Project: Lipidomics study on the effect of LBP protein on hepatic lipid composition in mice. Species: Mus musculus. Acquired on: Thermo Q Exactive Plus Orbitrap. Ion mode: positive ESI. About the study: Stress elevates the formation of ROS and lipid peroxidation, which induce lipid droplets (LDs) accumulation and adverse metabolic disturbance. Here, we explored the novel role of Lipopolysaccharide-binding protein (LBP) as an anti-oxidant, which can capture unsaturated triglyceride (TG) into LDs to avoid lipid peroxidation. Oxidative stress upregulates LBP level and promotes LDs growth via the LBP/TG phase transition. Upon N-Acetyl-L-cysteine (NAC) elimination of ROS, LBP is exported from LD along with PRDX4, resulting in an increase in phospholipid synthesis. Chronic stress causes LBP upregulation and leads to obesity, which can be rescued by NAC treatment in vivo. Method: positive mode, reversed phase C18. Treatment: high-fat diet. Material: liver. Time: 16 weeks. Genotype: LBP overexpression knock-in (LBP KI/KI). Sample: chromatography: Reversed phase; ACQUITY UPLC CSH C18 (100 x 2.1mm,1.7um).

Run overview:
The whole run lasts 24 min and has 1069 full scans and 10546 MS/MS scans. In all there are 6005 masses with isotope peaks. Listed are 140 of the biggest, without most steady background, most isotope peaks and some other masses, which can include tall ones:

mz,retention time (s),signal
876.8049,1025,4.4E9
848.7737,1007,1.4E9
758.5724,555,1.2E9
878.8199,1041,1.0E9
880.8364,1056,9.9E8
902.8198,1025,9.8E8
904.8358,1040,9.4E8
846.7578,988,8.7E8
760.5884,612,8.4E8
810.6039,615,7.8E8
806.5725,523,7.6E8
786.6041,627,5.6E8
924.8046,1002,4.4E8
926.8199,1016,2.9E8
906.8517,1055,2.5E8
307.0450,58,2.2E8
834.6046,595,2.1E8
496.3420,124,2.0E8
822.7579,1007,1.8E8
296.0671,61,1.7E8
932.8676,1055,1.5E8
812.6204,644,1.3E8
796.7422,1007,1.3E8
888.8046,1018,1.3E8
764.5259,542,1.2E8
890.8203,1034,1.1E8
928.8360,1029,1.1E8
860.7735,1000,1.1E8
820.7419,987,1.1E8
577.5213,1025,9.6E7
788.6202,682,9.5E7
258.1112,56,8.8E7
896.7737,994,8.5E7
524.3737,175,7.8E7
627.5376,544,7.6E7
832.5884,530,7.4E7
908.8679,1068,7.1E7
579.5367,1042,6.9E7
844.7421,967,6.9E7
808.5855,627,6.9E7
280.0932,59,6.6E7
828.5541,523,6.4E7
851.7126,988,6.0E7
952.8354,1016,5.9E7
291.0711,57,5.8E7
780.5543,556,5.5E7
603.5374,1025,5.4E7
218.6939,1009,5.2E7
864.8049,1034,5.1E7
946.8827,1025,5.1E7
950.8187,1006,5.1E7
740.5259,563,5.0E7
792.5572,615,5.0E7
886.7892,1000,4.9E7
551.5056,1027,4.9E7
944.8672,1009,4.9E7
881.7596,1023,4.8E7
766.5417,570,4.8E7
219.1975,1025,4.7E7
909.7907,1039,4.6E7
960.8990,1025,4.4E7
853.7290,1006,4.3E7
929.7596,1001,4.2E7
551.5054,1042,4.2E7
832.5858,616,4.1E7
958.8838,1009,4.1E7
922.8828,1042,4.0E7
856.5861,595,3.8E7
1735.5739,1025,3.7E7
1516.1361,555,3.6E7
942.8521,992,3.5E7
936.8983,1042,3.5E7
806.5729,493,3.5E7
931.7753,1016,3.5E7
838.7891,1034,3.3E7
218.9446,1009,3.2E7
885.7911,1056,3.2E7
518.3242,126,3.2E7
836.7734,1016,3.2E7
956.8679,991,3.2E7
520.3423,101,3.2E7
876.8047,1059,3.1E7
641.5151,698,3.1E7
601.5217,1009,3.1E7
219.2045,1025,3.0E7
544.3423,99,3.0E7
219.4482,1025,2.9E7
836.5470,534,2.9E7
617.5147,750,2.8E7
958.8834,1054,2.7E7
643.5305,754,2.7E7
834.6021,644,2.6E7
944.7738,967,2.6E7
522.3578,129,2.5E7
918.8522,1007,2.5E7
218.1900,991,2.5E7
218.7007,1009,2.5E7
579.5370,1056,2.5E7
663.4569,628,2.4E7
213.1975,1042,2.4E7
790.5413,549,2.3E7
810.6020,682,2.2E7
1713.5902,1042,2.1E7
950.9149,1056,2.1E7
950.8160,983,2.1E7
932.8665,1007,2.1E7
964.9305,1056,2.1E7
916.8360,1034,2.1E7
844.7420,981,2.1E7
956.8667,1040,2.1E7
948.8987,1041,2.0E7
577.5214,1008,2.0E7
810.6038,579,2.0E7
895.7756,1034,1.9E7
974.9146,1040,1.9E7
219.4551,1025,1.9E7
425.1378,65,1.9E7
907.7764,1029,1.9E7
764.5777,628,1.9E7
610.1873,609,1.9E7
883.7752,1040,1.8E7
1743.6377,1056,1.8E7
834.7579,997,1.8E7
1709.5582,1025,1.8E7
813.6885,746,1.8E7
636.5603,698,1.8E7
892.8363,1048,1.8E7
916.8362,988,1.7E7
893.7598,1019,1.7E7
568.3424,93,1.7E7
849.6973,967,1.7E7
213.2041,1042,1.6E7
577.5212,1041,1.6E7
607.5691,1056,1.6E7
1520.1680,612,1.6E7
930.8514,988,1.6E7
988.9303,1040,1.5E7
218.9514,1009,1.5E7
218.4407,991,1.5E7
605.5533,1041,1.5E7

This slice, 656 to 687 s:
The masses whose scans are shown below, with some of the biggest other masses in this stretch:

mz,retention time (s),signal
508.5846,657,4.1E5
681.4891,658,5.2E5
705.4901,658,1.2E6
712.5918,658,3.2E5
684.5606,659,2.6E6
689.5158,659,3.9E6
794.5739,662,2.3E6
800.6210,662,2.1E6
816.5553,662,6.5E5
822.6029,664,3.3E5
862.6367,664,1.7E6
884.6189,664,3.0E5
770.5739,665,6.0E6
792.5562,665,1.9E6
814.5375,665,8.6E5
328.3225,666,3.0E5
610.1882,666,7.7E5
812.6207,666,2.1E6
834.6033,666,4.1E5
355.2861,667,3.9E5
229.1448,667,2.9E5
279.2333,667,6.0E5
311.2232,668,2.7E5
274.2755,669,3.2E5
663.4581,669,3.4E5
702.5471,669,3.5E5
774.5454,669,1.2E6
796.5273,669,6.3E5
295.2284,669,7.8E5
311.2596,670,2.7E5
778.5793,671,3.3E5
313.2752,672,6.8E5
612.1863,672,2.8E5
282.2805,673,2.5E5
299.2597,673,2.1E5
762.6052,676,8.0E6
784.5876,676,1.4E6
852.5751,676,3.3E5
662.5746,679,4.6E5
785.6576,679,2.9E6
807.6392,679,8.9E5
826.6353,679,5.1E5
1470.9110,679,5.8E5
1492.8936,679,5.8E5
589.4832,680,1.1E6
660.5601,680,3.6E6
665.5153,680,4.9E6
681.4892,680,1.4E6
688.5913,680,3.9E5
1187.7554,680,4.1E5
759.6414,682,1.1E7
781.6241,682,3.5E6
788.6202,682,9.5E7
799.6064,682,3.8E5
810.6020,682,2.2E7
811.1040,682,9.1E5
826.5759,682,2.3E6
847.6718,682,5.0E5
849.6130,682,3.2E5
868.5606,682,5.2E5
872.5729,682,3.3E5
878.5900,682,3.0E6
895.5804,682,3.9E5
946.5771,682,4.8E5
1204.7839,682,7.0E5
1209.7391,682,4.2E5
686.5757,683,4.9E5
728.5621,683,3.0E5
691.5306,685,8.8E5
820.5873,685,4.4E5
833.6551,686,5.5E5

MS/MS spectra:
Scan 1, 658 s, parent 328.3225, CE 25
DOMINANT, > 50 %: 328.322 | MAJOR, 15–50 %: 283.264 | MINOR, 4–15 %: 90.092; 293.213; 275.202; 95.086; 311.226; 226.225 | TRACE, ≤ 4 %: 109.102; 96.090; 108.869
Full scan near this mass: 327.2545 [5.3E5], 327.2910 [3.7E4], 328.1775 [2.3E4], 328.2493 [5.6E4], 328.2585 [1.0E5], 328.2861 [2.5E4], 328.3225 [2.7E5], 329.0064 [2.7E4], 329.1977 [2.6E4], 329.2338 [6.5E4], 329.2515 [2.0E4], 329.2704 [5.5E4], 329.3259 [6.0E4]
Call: The ion is C20H42NO2+.
Assigned peaks: 328.322: precursor; 283.264: C18H35O2+ (loss of C2H7N); 109.102: C8H13+; 95.086: C7H11+; 90.092: C4H12NO+
Candidates for C20H41NO2 [M+H]+, with the chance of each: 2-(dimethylamino)ethyl hexadecanoate, CCCCCCCCCCCCCCCC(=O)OCCN(C)C 25%; 1-(dimethylamino)ethyl hexadecanoate, CCCCCCCCCCCCCCCC(=O)OC(C)N(C)C 7%; N-ethyl-N-(2-hydroxyethyl)hexadecanamide, CCCCCCCCCCCCCCCC(=O)N(CC)CCO 6%; other 62%

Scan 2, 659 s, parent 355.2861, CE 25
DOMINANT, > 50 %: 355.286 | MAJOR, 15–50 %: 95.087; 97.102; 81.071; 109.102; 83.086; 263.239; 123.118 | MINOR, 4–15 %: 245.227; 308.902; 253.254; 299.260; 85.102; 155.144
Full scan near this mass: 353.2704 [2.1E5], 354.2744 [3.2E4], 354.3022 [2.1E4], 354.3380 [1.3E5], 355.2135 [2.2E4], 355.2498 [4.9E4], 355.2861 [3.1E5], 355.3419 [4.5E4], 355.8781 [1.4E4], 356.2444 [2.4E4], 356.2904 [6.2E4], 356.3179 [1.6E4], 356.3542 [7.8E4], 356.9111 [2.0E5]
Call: The ion is C21H39O4+.
Assigned peaks: 355.286: precursor; 299.260: C18H35O3+ (loss of C3H4O); 263.239: C18H31O+ (loss of C3H8O3); 253.254: C17H33O+; 155.144: C10H19O+; 123.118: C9H15+; 109.102: C8H13+; 97.102: C7H13+; 95.087: C7H11+; 85.102: C6H13+; 83.086: C6H11+; 81.071: C6H9+

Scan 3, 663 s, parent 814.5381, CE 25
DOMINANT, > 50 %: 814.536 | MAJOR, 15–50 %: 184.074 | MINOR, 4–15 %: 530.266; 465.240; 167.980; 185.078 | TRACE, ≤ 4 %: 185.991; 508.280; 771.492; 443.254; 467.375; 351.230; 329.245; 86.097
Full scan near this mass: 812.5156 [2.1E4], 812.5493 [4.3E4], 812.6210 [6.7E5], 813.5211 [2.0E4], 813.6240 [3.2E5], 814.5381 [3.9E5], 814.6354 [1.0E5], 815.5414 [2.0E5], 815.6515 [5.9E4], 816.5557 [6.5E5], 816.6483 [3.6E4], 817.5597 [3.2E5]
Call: Small ions: 86.097 C5H12N+.

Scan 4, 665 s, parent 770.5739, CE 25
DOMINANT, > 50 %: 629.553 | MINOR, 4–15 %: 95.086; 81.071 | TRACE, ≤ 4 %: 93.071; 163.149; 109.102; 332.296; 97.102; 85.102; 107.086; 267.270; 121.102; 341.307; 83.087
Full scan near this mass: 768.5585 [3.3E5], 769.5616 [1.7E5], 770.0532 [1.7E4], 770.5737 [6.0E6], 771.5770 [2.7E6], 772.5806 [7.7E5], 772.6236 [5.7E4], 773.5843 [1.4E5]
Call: phosphatidylethanolamine; PE 38:3; C43H80NO8P; [M+H]+.
Assigned peaks: 95.086: C7H11+; 81.071: C6H9+

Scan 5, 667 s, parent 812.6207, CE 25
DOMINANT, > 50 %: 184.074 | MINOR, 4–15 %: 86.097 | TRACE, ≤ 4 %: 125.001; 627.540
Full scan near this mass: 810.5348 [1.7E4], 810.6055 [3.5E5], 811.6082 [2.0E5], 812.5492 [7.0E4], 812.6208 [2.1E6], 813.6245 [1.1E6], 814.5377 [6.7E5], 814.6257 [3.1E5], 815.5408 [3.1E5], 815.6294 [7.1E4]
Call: Lipid PC 38:3 (C46H86NO8P, [M+H]+); chains and positions are not fixed.
Assigned peaks: 184.074: C5H15NO4P+; 86.097: C5H12N+

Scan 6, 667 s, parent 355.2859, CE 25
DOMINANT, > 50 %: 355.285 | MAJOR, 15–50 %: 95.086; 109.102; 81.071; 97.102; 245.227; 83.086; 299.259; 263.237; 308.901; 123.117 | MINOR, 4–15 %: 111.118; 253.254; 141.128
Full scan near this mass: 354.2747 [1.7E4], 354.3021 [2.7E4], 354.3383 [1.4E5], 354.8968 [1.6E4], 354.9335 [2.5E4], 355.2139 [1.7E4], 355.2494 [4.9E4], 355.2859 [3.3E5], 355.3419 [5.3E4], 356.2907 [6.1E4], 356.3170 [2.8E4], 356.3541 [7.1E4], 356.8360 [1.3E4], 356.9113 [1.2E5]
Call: Ranked ion formulas (unconfirmed): C21H39O4+, score 0.79. The first would be C21H38O4 as [M+H]+. Under C21H39O4+: peaks explained: 299.259 C18H35O3+, 253.254 C17H33O+, 141.128 C9H17O+, 123.117 C9H15+, 111.118 C8H15+, 109.102 C8H13+, 97.102 C7H13+, 95.086 C7H11+, 83.086 C6H11+, 81.071 C6H9+.

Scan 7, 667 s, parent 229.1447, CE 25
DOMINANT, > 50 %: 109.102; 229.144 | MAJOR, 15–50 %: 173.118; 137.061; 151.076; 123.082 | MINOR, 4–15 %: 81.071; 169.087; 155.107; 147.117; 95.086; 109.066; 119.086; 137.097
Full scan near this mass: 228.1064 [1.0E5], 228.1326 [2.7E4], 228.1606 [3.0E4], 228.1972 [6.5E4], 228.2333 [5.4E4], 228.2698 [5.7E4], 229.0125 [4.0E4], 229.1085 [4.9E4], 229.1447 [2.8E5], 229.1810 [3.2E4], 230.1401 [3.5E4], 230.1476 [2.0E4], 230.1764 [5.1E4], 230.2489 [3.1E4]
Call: Ranked ion formulas (unconfirmed): C12H21O4+, score 0.84. The first would be C12H20O4 as [M+H]+. Under C12H21O4+: fragment formulas: 173.118 C9H17O3+, 169.087 C9H13O3+, 155.107 C9H15O2+, 151.076 C9H11O2+, 147.117 C11H15+, 137.097 C9H13O+, 123.082 C8H11O+, 119.086 C9H11+, 109.102 C8H13+, 109.066 C7H9O+, 95.086 C7H11+, 81.071 C6H9+.

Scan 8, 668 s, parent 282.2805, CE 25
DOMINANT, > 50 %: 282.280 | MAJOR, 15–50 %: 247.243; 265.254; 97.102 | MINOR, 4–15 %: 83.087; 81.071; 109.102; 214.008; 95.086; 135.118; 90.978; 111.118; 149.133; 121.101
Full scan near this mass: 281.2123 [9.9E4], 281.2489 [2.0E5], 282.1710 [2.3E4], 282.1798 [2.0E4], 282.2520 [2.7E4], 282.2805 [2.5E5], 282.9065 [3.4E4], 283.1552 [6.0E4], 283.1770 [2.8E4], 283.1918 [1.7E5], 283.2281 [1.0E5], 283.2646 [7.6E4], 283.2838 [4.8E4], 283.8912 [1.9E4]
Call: The ion is C18H36NO+. Class: Fatty Acyls.
Assigned peaks: 282.280: precursor; 265.254: C18H33O+ (loss of NH3); 149.133: C11H17+; 135.118: C10H15+; 121.101: C9H13+; 111.118: C8H15+; 109.102: C8H13+; 97.102: C7H13+; 95.086: C7H11+; 83.087: C6H11+; 81.071: C6H9+

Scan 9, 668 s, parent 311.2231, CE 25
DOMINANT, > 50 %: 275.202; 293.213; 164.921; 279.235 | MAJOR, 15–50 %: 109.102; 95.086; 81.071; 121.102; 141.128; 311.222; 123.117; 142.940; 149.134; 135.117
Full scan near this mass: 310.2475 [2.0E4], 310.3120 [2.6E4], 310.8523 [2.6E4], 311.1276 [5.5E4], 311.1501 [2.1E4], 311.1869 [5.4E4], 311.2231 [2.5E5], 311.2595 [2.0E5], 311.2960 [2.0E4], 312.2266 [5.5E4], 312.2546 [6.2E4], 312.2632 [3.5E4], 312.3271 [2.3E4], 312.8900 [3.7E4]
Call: The ion is C18H31O4+. The spectrum may be mixed.
Assigned peaks: 311.222: precursor; 293.213: C18H29O3+ (loss of H2O); 149.134: C11H17+; 141.128: C9H17O+; 135.117: C10H15+; 123.117: C9H15+; 121.102: C9H13+; 109.102: C8H13+; 95.086: C7H11+; 81.071: C6H9+

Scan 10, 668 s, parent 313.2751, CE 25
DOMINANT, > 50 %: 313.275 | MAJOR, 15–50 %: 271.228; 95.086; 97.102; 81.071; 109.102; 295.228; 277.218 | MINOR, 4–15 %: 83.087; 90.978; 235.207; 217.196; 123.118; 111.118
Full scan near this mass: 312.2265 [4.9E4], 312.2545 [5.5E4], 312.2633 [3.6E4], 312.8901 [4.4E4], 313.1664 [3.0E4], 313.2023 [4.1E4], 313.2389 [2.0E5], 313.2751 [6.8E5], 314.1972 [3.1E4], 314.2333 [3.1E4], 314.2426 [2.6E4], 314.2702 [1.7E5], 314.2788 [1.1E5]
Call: The ion is C19H37O3+. Possibly formed in the source.
Assigned peaks: 313.275: precursor; 123.118: C9H15+; 111.118: C8H15+; 109.102: C8H13+; 97.102: C7H13+; 95.086: C7H11+; 83.087: C6H11+; 81.071: C6H9+

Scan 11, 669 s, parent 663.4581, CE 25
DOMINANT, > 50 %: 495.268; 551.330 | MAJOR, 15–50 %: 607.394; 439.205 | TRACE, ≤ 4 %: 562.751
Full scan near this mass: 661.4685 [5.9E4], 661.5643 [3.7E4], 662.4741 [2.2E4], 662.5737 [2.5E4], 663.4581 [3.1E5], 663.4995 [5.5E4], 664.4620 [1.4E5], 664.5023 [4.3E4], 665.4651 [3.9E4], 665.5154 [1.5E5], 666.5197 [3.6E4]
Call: Tentatively Tris(2,4-di-tert-butylphenyl)phosphate, CC(C)(C)c1ccc(OP(=O)(Oc2ccc(C(C)(C)C)cc2C(C)(C)C)Oc2ccc(C(C)(C)C)cc2C(C)(C)C)c(C(C)(C)C)c1 (C42H63O4P, [M+H]+). Class: Organic phosphoric acids and derivatives.
Assigned peaks: 495.268: C30H40O4P+; 439.205: C26H32O4P+
Candidates for C42H63O4P [M+H]+, with the chance of each: Tris(2,4-di-tert-butylphenyl)phosphate, CC(C)(C)c1ccc(OP(=O)(Oc2ccc(C(C)(C)C)cc2C(C)(C)C)Oc2ccc(C(C)(C)C)cc2C(C)(C)C)c(C(C)(C)C)c1 54%; tris(3,5-ditert-butylphenyl) phosphate, CC(C)(C)c1cc(OP(=O)(Oc2cc(C(C)(C)C)cc(C(C)(C)C)c2)Oc2cc(C(C)(C)C)cc(C(C)(C)C)c2)cc(C(C)(C)C)c1 4%; other 42%

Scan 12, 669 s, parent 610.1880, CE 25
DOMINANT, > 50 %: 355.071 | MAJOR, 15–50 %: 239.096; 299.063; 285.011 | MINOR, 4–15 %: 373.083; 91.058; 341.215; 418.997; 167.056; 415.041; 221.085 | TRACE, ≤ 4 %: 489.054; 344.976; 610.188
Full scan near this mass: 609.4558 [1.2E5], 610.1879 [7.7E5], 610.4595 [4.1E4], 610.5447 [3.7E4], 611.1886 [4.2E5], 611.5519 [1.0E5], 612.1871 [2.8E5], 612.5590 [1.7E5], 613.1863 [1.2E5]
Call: Reads as siloxane background ion.

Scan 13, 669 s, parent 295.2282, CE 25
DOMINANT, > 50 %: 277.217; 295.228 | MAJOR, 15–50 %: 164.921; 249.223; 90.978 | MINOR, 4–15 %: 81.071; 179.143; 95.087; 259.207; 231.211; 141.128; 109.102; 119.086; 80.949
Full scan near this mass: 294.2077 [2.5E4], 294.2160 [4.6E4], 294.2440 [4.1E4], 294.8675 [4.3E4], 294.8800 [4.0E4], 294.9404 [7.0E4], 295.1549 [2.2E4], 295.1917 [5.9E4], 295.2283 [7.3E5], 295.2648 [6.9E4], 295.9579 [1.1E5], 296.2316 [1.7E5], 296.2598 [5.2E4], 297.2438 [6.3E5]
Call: Ion C18H31O3+, likely [M+H]+ of C18H30O3; structure open.

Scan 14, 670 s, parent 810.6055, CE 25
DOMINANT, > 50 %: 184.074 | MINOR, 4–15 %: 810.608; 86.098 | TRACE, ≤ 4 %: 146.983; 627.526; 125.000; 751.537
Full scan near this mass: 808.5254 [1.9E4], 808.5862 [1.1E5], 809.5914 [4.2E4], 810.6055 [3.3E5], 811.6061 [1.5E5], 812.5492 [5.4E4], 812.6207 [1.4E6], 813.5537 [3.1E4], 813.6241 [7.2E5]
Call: Ion C46H85NO8P+, likely [M+H]+ of C46H84NO8P; structure open. Class: Glycerophospholipids.
Assigned peaks: 810.608: precursor; 184.074: C5H15NO4P+; 86.098: C5H12N+

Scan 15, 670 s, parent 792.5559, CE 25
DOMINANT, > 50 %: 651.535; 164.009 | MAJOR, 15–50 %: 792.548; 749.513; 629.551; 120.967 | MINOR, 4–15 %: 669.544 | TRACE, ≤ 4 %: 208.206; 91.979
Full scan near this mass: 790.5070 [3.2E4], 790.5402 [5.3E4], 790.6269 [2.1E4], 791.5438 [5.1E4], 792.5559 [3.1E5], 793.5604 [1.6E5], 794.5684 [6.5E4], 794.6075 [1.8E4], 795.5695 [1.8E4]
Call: The ion is C43H80NNaO8P+.
Assigned peaks: 749.513: C41H75NaO8P+ (loss of C2H5N); 629.551: C39H74NaO4+; 164.009: C2H8NNaO4P+

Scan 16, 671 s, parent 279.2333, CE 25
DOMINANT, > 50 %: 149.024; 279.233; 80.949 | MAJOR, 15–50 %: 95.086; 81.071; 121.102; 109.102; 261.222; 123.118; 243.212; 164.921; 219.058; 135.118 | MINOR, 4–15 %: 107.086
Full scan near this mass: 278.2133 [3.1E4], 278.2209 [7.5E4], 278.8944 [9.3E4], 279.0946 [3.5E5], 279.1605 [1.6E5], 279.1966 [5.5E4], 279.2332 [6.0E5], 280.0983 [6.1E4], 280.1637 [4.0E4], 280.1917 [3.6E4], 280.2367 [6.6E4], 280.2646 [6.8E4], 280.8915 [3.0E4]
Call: The ion is C18H31O2+. The spectrum may be mixed.

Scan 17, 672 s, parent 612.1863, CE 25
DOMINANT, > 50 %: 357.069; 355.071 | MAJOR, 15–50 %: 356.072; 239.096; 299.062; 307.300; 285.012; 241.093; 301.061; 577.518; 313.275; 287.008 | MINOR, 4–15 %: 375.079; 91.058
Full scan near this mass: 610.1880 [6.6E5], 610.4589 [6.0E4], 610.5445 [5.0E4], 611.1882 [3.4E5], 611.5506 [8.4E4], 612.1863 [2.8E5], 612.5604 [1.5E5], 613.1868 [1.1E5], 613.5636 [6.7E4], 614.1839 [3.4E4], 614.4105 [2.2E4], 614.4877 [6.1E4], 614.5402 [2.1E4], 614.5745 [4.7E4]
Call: No confident match or formula.

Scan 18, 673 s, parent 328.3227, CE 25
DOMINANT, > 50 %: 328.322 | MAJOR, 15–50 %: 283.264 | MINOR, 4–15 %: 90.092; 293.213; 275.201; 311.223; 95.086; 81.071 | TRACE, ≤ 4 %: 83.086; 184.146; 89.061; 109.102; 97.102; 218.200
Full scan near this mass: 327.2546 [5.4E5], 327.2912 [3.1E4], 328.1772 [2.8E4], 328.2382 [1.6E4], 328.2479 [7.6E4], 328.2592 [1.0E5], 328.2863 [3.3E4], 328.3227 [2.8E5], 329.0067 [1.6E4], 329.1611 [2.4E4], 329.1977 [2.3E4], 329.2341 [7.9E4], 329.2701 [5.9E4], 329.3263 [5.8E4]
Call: The ion is C20H42NO2+. The spectrum may be mixed.

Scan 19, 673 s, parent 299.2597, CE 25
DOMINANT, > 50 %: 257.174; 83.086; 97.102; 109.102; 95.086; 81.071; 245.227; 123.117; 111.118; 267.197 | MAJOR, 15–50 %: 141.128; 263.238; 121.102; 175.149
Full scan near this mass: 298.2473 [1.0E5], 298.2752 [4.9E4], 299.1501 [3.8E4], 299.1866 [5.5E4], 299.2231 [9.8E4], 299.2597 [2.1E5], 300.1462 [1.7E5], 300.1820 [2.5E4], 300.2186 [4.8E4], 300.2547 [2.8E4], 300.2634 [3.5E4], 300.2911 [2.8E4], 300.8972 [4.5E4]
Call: The ion is C18H35O3+. The spectrum may be mixed.
Assigned peaks: 263.238: C18H31O+ (loss of 2 H2O); 141.128: C9H17O+; 123.117: C9H15+; 121.102: C9H13+; 111.118: C8H15+; 109.102: C8H13+; 97.102: C7H13+; 95.086: C7H11+; 83.086: C6H11+; 81.071: C6H9+

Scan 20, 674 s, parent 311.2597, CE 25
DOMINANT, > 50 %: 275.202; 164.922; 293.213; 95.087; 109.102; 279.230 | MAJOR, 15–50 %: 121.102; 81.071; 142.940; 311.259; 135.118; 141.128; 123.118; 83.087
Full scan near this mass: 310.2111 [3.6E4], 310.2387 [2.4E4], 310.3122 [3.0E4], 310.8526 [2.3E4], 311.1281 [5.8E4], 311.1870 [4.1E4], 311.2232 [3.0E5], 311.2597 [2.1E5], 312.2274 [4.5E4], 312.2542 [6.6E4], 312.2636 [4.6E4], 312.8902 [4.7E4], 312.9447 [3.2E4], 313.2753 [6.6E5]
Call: The ion is C19H35O3+. A better scan would help confirm this. The spectrum may be mixed.
Assigned peaks: 311.259: precursor; 141.128: C9H17O+; 135.118: C10H15+; 123.118: C9H15+; 121.102: C9H13+; 109.102: C8H13+; 95.087: C7H11+; 83.087: C6H11+; 81.071: C6H9+

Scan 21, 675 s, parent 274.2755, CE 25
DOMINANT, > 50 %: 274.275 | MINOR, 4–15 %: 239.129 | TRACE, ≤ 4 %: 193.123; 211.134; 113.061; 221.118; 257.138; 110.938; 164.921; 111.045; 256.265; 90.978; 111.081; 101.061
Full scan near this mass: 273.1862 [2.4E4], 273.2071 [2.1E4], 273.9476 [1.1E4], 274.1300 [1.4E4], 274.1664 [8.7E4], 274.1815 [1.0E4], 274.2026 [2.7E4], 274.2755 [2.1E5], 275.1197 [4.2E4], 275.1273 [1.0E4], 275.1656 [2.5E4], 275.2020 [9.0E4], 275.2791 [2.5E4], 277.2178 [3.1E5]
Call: Ion formula probably C16H36NO2+.

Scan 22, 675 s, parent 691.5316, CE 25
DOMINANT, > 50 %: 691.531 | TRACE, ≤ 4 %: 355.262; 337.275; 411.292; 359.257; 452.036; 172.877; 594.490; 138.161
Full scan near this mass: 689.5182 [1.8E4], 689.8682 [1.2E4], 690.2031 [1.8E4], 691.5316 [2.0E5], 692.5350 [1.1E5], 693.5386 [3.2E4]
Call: Ion formula probably C43H72NaO5+. A better scan would help confirm this.

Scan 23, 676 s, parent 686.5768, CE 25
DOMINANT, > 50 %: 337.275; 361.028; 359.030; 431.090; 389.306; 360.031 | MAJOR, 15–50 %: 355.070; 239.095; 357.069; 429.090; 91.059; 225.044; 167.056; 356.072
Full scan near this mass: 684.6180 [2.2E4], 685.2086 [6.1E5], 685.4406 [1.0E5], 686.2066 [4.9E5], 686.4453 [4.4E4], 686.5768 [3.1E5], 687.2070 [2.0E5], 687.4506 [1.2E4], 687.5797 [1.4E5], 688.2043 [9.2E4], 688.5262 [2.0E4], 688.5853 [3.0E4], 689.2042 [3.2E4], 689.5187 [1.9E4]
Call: Ion formula probably C43H76NO5+. The spectrum may be mixed.

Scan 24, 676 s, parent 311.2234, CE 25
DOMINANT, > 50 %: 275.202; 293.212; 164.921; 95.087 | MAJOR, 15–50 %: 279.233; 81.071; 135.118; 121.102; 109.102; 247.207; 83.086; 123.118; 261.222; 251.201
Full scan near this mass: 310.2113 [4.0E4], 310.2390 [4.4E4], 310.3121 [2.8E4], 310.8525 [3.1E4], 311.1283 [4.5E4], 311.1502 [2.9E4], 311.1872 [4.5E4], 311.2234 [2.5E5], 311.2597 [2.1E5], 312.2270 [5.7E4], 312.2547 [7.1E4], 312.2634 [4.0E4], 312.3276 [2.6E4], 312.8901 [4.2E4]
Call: The ion is C18H31O4+. The spectrum may be mixed.
Assigned peaks: 247.207: C17H27O+ (loss of CH2O2 + H2O); 135.118: C10H15+; 123.118: C9H15+; 121.102: C9H13+; 109.102: C8H13+; 95.087: C7H11+; 83.086: C6H11+; 81.071: C6H9+

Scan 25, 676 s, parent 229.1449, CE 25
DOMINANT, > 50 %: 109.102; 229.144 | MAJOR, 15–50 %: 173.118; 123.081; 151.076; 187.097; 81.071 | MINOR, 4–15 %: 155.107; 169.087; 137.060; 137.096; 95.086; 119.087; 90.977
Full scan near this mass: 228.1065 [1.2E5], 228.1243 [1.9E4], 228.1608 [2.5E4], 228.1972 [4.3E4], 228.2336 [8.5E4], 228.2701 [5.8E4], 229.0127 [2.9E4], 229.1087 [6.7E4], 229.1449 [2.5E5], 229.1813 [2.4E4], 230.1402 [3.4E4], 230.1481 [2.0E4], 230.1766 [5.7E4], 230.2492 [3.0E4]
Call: Ion C12H21O4+, likely [M+H]+ of C12H20O4; structure open.
Assigned peaks: 229.144: precursor; 173.118: C9H17O3+ (loss of C3H4O); 169.087: C9H13O3+ (loss of C3H8O); 155.107: C9H15O2+ (loss of C3H6O2); 151.076: C9H11O2+; 137.096: C9H13O+ (loss of C3H8O3); 123.081: C8H11O+; 119.087: C9H11+; 109.102: C8H13+; 95.086: C7H11+; 81.071: C6H9+

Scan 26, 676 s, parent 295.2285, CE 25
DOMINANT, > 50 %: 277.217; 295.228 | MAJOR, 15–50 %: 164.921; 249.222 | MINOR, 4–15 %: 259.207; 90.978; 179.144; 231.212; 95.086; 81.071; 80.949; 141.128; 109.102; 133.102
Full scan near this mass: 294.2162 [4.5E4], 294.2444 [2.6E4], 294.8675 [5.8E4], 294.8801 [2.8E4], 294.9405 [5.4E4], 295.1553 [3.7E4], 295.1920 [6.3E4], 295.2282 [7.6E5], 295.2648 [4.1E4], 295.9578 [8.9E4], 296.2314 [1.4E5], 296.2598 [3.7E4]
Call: The ion is C18H31O3+.

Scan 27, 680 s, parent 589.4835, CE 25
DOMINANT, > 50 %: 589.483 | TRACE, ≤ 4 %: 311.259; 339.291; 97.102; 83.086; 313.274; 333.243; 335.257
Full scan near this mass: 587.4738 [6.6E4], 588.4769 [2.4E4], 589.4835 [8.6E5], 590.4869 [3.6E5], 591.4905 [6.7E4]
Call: Ion C35H66NaO5+, likely [M+Na]+ of C35H66O5; structure open. Class: Glycerolipids. A better scan would help confirm this.
Assigned peaks: 589.483: precursor; 339.291: C19H40NaO3+; 335.257: C19H36NaO3+; 333.243: C19H34NaO3+; 311.259: C17H36NaO3+; 97.102: C7H13+; 83.086: C6H11+

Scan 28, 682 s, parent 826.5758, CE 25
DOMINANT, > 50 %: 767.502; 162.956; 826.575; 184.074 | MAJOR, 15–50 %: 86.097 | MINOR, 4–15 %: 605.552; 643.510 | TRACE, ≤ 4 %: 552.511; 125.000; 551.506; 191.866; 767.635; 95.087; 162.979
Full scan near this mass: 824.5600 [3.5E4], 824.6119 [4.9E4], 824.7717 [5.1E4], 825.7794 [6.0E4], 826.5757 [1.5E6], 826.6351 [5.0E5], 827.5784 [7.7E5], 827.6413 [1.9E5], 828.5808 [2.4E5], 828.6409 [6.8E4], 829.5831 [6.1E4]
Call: The ion is C44H86KNO8P+. Class: Glycerophospholipids. This ion alone may not settle the call.
Assigned peaks: 826.575: precursor; 162.956: C2H5KO4P+; 86.097: C5H12N+

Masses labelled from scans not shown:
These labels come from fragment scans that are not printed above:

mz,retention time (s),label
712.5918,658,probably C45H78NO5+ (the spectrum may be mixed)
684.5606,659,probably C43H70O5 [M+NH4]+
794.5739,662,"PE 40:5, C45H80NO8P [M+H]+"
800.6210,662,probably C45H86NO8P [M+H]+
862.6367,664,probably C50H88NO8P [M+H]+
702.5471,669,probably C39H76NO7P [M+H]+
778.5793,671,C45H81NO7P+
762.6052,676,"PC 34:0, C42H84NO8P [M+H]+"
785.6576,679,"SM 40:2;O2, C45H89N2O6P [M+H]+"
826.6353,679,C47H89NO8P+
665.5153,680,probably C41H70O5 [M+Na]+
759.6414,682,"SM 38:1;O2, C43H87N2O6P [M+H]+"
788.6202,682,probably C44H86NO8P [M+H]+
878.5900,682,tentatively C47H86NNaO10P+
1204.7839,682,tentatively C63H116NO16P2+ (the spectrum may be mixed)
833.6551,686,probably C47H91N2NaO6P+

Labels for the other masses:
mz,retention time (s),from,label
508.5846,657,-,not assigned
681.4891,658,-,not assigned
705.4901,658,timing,probably [M+K]+ of the molecule that gives 684.5606 (C43H70O5)
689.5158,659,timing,probably [M+Na]+ of the molecule that gives 684.5606 (C43H70O5)
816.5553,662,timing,probably [M+Na]+ of the molecule that gives 794.5739 (PE 40:5)
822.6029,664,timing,probably [M+Na]+ of the molecule that gives 800.6210 (C45H86NO8P)
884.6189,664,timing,probably [M+Na]+ of the molecule that gives 862.6367 (C50H88NO8P)
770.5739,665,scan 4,"PE 38:3, C43H80NO8P [M+H]+"
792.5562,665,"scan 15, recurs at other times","C43H80NNaO8P+ (perhaps background, or a peak's tail)"
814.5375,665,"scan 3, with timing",probably [M+2Na-H]+ of the molecule that gives 770.5739 (PE 38:3)
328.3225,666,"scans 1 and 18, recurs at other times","C20H42NO2+ (perhaps background, or a peak's tail)"
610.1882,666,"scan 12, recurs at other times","probably a siloxane background ion (perhaps background, or a peak's tail)"
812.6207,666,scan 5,"PC 38:3, C46H86NO8P [M+H]+"
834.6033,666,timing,probably [M+Na]+ of the molecule that gives 812.6207 (PC 38:3)
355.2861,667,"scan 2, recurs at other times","C21H39O4+ (perhaps background, or a peak's tail)"
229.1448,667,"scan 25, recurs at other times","probably C12H20O4 [M+H]+ (perhaps background, or a peak's tail)"
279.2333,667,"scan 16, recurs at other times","probably C18H31O2+ (the spectrum may be mixed) (perhaps background, or a peak's tail)"
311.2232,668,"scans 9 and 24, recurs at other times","C18H31O4+ (the spectrum may be mixed) (perhaps background, or a peak's tail)"
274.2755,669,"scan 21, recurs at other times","tentatively C16H36NO2+ (perhaps background, or a peak's tail)"
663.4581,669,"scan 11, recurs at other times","tentatively Tris(2,4-di-tert-butylphenyl)phosphate, C42H63O4P [M+H]+, usually a lab contaminant (perhaps background, or a peak's tail)"
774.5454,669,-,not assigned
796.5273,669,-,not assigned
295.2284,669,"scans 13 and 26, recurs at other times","probably C18H30O3 [M+H]+ (perhaps background, or a peak's tail)"
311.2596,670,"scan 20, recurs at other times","probably C19H35O3+ (the spectrum may be mixed) (perhaps background, or a peak's tail)"
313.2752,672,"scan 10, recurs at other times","C19H37O3+ (perhaps background, or a peak's tail)"
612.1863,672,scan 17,not assigned
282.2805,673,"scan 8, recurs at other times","C18H36NO+ (perhaps background, or a peak's tail)"
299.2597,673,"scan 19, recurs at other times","C18H35O3+ (the spectrum may be mixed) (perhaps background, or a peak's tail)"
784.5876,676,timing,probably [M+Na]+ of the molecule that gives 762.6052 (PC 34:0)
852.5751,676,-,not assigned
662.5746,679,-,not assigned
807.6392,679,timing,probably [M+Na]+ of the molecule that gives 785.6576 (SM 40:2;O2)
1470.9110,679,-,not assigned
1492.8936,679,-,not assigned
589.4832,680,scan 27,probably C35H66O5 [M+Na]+
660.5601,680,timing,probably [M+NH4]+ of the molecule that gives 665.5153 (C41H70O5)
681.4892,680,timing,probably [M+K]+ of the molecule that gives 665.5153 (C41H70O5)
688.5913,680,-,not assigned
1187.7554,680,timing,probably [M+H]+ of the molecule that gives 1204.7839 (tentatively C63H112O16P2)
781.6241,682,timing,probably [M+Na]+ of the molecule that gives 759.6414 (SM 38:1;O2)
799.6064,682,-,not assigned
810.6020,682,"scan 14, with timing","probably C46H84NO8P [M+H]+, though it may just be [M+Na]+ of the molecule that gives 788.6202 (C44H86NO8P)"
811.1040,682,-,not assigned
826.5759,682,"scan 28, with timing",probably [M+K]+ of the molecule that gives 788.6202 (C44H86NO8P)
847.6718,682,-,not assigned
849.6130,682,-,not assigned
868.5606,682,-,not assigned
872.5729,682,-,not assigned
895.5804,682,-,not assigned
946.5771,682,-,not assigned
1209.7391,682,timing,probably [M+Na]+ of the molecule that gives 1204.7839 (tentatively C63H112O16P2)
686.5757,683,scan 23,tentatively C43H76NO5+ (the spectrum may be mixed)
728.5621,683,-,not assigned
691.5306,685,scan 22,tentatively C43H72NaO5+
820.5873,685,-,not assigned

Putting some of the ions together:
- At 659 s, 3 masses probably come from one molecule, C43H70O5: 684.5606 [M+NH4]+, 689.5158 [M+Na]+ and 705.4901 [M+K]+.
- At 662 s, 2 masses probably come from one molecule, PE 40:5 (C45H80NO8P): 794.5739 [M+H]+ and 816.5553 [M+Na]+.
- At 662 s, 2 masses probably come from one molecule, C45H86NO8P: 800.6210 [M+H]+ and 822.6029 [M+Na]+.
- At 664 s, 2 masses probably come from one molecule, C50H88NO8P: 862.6367 [M+H]+ and 884.6189 [M+Na]+.
- At 665 s, 2 masses probably come from one molecule, PE 38:3 (C43H80NO8P): 770.5739 [M+H]+ and 814.5375 [M+2Na-H]+.
- At 666 s, 2 masses probably come from one molecule, PC 38:3 (C46H86NO8P): 812.6207 [M+H]+ and 834.6033 [M+Na]+.
- At 676 s, 2 masses probably come from one molecule, PC 34:0 (C42H84NO8P): 762.6052 [M+H]+ and 784.5876 [M+Na]+.
- At 679 s, 2 masses probably come from one molecule, SM 40:2;O2 (C45H89N2O6P): 785.6576 [M+H]+ and 807.6392 [M+Na]+.
- At 680 s, 3 masses probably come from one molecule, C41H70O5: 665.5153 [M+Na]+, 660.5601 [M+NH4]+ and 681.4892 [M+K]+.
- At 682 s, 2 masses probably come from one molecule, SM 38:1;O2 (C43H87N2O6P): 759.6414 [M+H]+ and 781.6241 [M+Na]+.
- At 682 s, 2 masses probably come from one molecule, C44H86NO8P: 788.6202 [M+H]+ and 826.5759 [M+K]+.
- At 682 s, 3 masses probably come from one molecule, C63H112O16P2: 1204.7839 [M+NH4]+, 1187.7554 [M+H]+ and 1209.7391 [M+Na]+.